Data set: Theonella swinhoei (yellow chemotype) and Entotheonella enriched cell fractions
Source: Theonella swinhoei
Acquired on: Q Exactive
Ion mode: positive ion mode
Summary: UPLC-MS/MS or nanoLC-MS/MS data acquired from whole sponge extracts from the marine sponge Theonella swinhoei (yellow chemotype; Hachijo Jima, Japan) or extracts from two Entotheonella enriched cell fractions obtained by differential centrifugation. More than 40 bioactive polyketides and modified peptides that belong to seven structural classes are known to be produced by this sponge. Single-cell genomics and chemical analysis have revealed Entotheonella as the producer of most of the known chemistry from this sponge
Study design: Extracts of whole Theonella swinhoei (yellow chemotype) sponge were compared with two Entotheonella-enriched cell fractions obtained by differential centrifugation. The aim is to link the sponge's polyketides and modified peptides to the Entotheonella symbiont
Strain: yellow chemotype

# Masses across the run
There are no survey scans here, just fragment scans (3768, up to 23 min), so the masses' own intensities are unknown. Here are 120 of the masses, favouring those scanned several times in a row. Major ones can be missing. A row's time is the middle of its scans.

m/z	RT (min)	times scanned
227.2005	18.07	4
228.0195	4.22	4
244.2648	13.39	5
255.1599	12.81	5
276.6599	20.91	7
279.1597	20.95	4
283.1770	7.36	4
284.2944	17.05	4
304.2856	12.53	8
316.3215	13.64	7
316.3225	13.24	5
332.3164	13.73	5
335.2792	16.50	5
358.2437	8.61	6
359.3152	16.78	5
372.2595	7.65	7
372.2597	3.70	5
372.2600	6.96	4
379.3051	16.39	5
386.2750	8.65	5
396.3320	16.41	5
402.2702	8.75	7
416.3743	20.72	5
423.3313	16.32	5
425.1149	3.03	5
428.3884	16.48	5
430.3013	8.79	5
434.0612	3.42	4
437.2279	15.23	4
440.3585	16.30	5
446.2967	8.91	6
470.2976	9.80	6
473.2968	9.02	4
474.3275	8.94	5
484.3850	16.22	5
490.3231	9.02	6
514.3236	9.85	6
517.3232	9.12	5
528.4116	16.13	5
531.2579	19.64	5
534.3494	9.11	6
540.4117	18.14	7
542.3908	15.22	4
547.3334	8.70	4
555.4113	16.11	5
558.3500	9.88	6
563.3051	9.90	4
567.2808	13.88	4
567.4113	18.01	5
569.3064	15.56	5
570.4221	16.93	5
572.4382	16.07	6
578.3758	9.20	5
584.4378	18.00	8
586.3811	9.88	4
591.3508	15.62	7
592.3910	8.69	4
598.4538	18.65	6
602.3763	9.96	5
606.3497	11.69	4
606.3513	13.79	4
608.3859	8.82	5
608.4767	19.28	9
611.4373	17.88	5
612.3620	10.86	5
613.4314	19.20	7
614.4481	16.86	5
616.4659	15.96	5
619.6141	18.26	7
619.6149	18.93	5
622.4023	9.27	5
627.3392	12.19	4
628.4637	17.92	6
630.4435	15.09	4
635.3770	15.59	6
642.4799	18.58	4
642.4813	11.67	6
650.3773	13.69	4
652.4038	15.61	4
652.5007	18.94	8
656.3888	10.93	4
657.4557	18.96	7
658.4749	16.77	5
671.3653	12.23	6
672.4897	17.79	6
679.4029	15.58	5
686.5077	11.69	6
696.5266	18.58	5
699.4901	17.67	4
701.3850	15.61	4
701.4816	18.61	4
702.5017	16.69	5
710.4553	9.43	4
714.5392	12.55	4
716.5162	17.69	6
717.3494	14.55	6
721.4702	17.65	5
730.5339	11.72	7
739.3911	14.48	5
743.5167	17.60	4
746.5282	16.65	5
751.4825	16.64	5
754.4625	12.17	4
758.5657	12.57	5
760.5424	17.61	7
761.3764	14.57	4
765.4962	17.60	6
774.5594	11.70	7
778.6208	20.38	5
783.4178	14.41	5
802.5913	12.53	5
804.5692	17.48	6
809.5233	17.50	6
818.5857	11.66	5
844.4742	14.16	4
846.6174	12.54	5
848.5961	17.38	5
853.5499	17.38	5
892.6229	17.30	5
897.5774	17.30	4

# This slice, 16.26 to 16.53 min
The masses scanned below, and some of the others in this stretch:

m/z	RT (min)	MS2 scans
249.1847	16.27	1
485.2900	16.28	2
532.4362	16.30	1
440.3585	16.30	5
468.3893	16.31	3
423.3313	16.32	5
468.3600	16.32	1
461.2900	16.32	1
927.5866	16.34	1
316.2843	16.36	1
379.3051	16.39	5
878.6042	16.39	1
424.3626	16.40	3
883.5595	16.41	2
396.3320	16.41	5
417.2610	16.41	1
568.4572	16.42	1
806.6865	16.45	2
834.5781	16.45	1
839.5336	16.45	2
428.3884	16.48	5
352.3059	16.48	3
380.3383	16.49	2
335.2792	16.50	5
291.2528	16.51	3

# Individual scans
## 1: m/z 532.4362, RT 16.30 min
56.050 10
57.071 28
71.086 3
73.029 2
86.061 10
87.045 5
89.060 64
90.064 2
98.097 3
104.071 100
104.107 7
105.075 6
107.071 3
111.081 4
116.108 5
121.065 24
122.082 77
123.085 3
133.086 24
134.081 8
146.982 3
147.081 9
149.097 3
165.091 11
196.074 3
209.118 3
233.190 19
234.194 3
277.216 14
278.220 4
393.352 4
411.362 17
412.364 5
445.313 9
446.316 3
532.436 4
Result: Ion formula probably C33H58NO4+. (p = 0.60).
Fragment ions: 56.050 = C3H6N+; 57.071 = C4H9+; 86.061 = C4H8NO+; 87.045 = C4H7O2+; 104.071 = C4H10NO2+; 104.107 = C5H14NO+; 116.108 = C6H14NO+; 121.065 = C8H9O+; 122.082 = C4H12NO3+; 134.081 = C5H12NO3+; 147.081 = C10H11O+; 165.091 = C10H13O2+; 233.190 = C16H25O+; 277.216 = C18H29O2+; 411.362 = C29H47O+ loss of C4H11NO3; 532.436 = C33H58NO4+ precursor

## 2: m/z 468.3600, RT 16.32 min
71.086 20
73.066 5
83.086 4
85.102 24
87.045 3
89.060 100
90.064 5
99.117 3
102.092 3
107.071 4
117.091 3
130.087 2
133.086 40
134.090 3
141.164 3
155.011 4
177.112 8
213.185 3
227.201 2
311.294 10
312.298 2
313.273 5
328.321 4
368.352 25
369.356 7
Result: Ion formula probably C24H51O8+. What was isolated is the M+1 isotope of that ion. (p = 0.70)

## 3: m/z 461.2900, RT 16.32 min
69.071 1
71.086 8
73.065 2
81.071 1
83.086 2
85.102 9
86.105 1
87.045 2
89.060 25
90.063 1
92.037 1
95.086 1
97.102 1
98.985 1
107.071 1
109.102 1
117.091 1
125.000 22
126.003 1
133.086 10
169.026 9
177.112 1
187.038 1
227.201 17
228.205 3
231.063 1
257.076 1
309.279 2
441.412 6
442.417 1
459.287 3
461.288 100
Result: Small ions: 109.102 C8H13+, 95.086 C7H11+, 89.060 C4H9O2+, 87.045 C4H7O2+, 85.102 C6H13+, 83.086 C6H11+, 73.065 C4H9O+, 71.086 C5H11+. Possible markers: 89.060 (polyethylene glycol unit). No formula scored well. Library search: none.

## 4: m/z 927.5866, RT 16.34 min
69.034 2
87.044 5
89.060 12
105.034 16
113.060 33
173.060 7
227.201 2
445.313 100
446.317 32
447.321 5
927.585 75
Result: Small ions: 113.060 C6H9O2+, 89.060 C4H9O2+. No formula scored well. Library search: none.

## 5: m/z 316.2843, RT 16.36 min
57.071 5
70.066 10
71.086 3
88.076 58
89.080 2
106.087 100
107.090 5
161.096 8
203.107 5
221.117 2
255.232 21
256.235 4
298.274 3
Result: Ion C18H38NO3+, likely [M+H]+ of C18H37NO3; structure open. (p = 0.99).
Fragment ions: 57.071 = C4H9+; 70.066 = C4H8N+; 88.076 = C4H10NO+; 106.087 = C4H12NO2+; 255.232 = C16H31O2+ loss of C2H7NO

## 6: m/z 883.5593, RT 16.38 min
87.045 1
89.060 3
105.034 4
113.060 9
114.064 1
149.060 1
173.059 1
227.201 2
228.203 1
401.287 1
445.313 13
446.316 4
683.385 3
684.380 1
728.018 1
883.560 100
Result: Small ions: 113.060 C6H9O2+, 89.060 C4H9O2+, 87.045 C4H7O2+. Possible markers: 89.060 (polyethylene glycol unit). No formula scored well. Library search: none.

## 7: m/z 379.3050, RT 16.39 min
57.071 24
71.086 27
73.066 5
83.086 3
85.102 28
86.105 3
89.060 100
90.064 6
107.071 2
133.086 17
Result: [M+H]+ of C20H42O6; a weak lead is 2-[2-[2-[2-(2-decoxyethoxy)ethoxy]ethoxy]ethoxy]ethanol, CCCCCCCCCCOCCOCCOCCOCCOCCO or something close to it. (p = 0.63).
Fragment ions: 57.071 = C4H9+; 71.086 = C5H11+; 73.066 = C4H9O+; 85.102 = C6H13+; 89.060 = C4H9O2+

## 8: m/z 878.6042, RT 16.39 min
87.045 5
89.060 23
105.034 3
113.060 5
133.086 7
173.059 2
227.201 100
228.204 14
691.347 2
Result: Ion formula probably C42H88NO17+. This spectrum alone may not be enough to confirm it. (p = 0.66).
Possible structures for C42H84O17 [M+NH4]+ (probability): CCCCCCCCCCCC(=O)OCCOCCOCCOCCOCCOCCOCCOCCOCCOCCOCCOCCOCCOCCOCCO 47%; not listed 53%
Fragment ions: 87.045 = C4H7O2+; 89.060 = C4H9O2+; 113.060 = C6H9O2+; 227.201 = C14H27O2+

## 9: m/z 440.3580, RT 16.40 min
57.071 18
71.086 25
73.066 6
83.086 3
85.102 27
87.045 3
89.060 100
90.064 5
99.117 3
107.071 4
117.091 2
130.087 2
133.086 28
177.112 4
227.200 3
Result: Ion C22H50NO7+, likely [M+NH4]+ of C22H46O7; structure open. (p = 0.89).
Possible structures for C22H46O7 [M+NH4]+ (probability): CCCCCCCCCCOCCOCCOCCOCCOCCOCCO 46%; CC(C)CCCCCCCOCCOCCOCCOCCOCCOCCO 8%; CCCCCCCC(C)COCCOCCOCCOCCOCCOCCO 3%; not listed 43%
Fragment ions: 57.071 = C4H9+; 71.086 = C5H11+; 73.066 = C4H9O+; 85.102 = C6H13+; 89.060 = C4H9O2+

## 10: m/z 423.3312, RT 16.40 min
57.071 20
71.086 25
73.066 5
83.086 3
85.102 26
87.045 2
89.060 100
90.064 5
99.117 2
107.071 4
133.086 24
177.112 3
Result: Comes out with scan 9, and together they fit one molecule, C22H46O7, as [M+NH4]+ there and [M+H]+ here. [M+H]+ of C22H46O7; a weak lead is CCCCCCCCCCOCCOCCOCCOCCOCCOCCO or something close to it. (p = 0.60).
Fragment ions: 57.071 = C4H9+; 71.086 = C5H11+; 73.066 = C4H9O+; 85.102 = C6H13+; 89.060 = C4H9O2+

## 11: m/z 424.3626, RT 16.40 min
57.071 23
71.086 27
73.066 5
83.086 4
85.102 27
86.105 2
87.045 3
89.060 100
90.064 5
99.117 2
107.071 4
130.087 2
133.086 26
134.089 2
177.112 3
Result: [M+NH4]+ of C22H46O6; a weak lead is Laureth-5, CCCCCCCCCCCCOCCOCCOCCOCCOCCO or something close to it. (p = 0.68). Class: Organooxygen compounds.
Fragment ions: 57.071 = C4H9+; 71.086 = C5H11+; 73.066 = C4H9O+; 85.102 = C6H13+

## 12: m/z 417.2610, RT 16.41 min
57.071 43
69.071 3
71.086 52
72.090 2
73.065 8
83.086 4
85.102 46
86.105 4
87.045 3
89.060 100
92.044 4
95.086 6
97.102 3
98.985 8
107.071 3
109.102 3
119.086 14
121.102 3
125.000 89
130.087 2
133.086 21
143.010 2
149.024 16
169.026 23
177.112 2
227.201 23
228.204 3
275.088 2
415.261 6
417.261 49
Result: Comes out with scan 7, and together they fit one molecule, C20H42O6, as [M+H]+ there and [M+K]+ here. So this ion is probably C20H42KO6+.
Fragment ions: 57.071 = C4H9+; 71.086 = C5H11+; 73.065 = C4H9O+; 85.102 = C6H13+; 89.060 = C4H9O2+; 95.086 = C7H11+; 98.985 = C2H4KO2+; 119.086 = C9H11+; 125.000 = C4H6KO2+; 169.026 = C6H10KO3+; 227.201 = C14H27O2+; 417.261 = C20H42KO6+ precursor

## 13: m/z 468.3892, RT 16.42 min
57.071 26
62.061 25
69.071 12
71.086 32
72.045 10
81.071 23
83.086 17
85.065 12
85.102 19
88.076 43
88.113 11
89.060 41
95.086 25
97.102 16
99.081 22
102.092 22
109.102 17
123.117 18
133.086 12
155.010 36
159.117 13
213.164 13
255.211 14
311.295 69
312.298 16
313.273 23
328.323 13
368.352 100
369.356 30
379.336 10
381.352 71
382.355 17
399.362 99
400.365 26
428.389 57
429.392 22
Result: The ion is C24H54NO7+. A better scan would help confirm this. (p = 0.92).
Fragment ions: 57.071 = C4H9+; 69.071 = C5H9+; 71.086 = C5H11+; 81.071 = C6H9+; 83.086 = C6H11+; 85.065 = C5H9O+; 85.102 = C6H13+; 95.086 = C7H11+; 97.102 = C7H13+; 99.081 = C6H11O+; 109.102 = C8H13+; 123.117 = C9H15+; 159.117 = C12H15+; 213.164 = C16H21+; 255.211 = C19H27+; 368.352 = C23H46NO2+

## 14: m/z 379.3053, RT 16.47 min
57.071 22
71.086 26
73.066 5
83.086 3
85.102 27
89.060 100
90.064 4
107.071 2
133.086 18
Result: [M+H]+ of C20H42O6; a weak lead is 2-[2-[2-[2-(2-decoxyethoxy)ethoxy]ethoxy]ethoxy]ethanol, CCCCCCCCCCOCCOCCOCCOCCOCCO or something close to it. (p = 0.63).
Fragment ions: 57.071 = C4H9+; 71.086 = C5H11+; 73.066 = C4H9O+; 85.102 = C6H13+; 89.060 = C4H9O2+

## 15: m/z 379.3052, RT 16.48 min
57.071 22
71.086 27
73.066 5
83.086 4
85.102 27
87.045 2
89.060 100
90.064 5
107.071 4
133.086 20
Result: [M+H]+ of C20H42O6; a weak lead is 2-[2-[2-[2-(2-decoxyethoxy)ethoxy]ethoxy]ethoxy]ethanol, CCCCCCCCCCOCCOCCOCCOCCOCCO or something close to it. (p = 0.63).
Fragment ions: 57.071 = C4H9+; 71.086 = C5H11+; 73.066 = C4H9O+; 85.102 = C6H13+; 89.060 = C4H9O2+

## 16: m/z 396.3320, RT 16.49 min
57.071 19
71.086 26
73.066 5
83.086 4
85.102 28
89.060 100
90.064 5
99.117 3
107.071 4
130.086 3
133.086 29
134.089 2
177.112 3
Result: Elutes with scan 7, and together they fit one molecule, C20H42O6, as [M+H]+ there and [M+NH4]+ here. [M+NH4]+ of C20H42O6; a weak lead is 2-[2-[2-[2-(2-decoxyethoxy)ethoxy]ethoxy]ethoxy]ethanol, CCCCCCCCCCOCCOCCOCCOCCOCCO or something close to it. (p = 0.52).
Possible structures for C20H42O6 [M+NH4]+ (probability): 2-[2-[2-[2-(2-decoxyethoxy)ethoxy]ethoxy]ethoxy]ethanol, CCCCCCCCCCOCCOCCOCCOCCOCCO 18%; not listed 82%
Fragment ions: 57.071 = C4H9+; 71.086 = C5H11+; 73.066 = C4H9O+; 85.102 = C6H13+; 89.060 = C4H9O2+; 107.071 = C4H11O3+

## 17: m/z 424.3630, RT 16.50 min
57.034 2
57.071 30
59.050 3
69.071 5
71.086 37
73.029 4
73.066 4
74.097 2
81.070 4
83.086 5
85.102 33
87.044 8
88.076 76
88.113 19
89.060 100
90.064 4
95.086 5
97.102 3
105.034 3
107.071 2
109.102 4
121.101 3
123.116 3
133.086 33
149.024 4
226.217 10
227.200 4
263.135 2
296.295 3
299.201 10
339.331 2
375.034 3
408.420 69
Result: The ion is C22H50NO6+. (p = 0.96). Class: Organooxygen compounds. A better scan would help confirm this.
Fragment ions: 57.071 = C4H9+; 69.071 = C5H9+; 71.086 = C5H11+; 73.066 = C4H9O+; 81.070 = C6H9+; 83.086 = C6H11+; 85.102 = C6H13+; 87.044 = C4H7O2+; 95.086 = C7H11+; 109.102 = C8H13+; 226.217 = C14H28NO+

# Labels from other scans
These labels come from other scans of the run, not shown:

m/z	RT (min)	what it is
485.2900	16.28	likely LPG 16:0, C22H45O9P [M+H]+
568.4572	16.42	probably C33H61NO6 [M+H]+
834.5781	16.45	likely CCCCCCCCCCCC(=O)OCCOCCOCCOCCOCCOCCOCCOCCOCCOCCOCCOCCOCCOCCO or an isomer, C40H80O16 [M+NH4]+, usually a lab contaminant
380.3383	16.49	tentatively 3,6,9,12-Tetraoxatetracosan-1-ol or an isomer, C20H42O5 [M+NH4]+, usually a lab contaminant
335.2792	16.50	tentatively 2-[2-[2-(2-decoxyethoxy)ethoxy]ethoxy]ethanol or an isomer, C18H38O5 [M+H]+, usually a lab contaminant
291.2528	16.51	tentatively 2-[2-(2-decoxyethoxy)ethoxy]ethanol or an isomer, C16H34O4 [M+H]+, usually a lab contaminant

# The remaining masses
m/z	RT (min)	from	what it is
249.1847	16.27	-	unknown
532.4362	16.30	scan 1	tentatively C33H58NO4+
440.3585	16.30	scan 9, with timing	probably [M+NH4]+ of the molecule that gives 423.3313 (tentatively CCCCCCCCCCOCCOCCOCCOCCOCCOCCO or an isomer), usually a lab contaminant
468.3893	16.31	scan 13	probably C24H54NO7+
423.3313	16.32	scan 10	tentatively CCCCCCCCCCOCCOCCOCCOCCOCCOCCO or an isomer, C22H46O7 [M+H]+, usually a lab contaminant
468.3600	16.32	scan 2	perhaps an isotope peak of C24H51O8+
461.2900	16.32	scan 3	unknown
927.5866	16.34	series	probably an ethoxylated polymer, in a series 44.026 Da apart in neutral mass
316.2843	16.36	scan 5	probably C18H37NO3 [M+H]+
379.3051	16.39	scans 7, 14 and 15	tentatively 2-[2-[2-[2-(2-decoxyethoxy)ethoxy]ethoxy]ethoxy]ethanol or an isomer, C20H42O6 [M+H]+, usually a lab contaminant
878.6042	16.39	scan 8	tentatively C42H88NO17+, in a PEG-type series, so probably a contaminant
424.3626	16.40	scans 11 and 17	tentatively Laureth-5 or an isomer, C22H46O6 [M+NH4]+, usually a lab contaminant
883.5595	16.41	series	probably an ethoxylated polymer, in a series 44.026 Da apart in neutral mass
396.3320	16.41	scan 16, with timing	probably [M+NH4]+ of the molecule that gives 379.3051 (C20H42O6), usually a lab contaminant
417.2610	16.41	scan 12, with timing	probably [M+K]+ of the molecule that gives 379.3051 (C20H42O6), usually a lab contaminant
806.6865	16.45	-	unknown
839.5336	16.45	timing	probably [M+Na]+ of the molecule that gives 834.5781 (C40H80O16), usually a lab contaminant
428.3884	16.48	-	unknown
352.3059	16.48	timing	probably [M+NH4]+ of the molecule that gives 335.2792 (C18H38O5), usually a lab contaminant

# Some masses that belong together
- At 16.32 min, 2 masses probably come from one molecule, tentatively CCCCCCCCCCOCCOCCOCCOCCOCCOCCO or an isomer (C22H46O7), usually a lab contaminant: 423.3313 [M+H]+ and 440.3585 [M+NH4]+.
- At 16.39 min, 3 masses probably come from one molecule, tentatively 2-[2-[2-[2-(2-decoxyethoxy)ethoxy]ethoxy]ethoxy]ethanol or an isomer (C20H42O6), usually a lab contaminant: 379.3051 [M+H]+, 396.3320 [M+NH4]+ and 417.2610 [M+K]+.
- At 16.45 min, 2 masses probably come from one molecule, likely CCCCCCCCCCCC(=O)OCCOCCOCCOCCOCCOCCOCCOCCOCCOCCOCCOCCOCCOCCO or an isomer (C40H80O16), usually a lab contaminant: 834.5781 [M+NH4]+ and 839.5336 [M+Na]+.
- At 16.50 min, 2 masses probably come from one molecule, tentatively 2-[2-[2-(2-decoxyethoxy)ethoxy]ethoxy]ethanol or an isomer (C18H38O5), usually a lab contaminant: 335.2792 [M+H]+ and 352.3059 [M+NH4]+.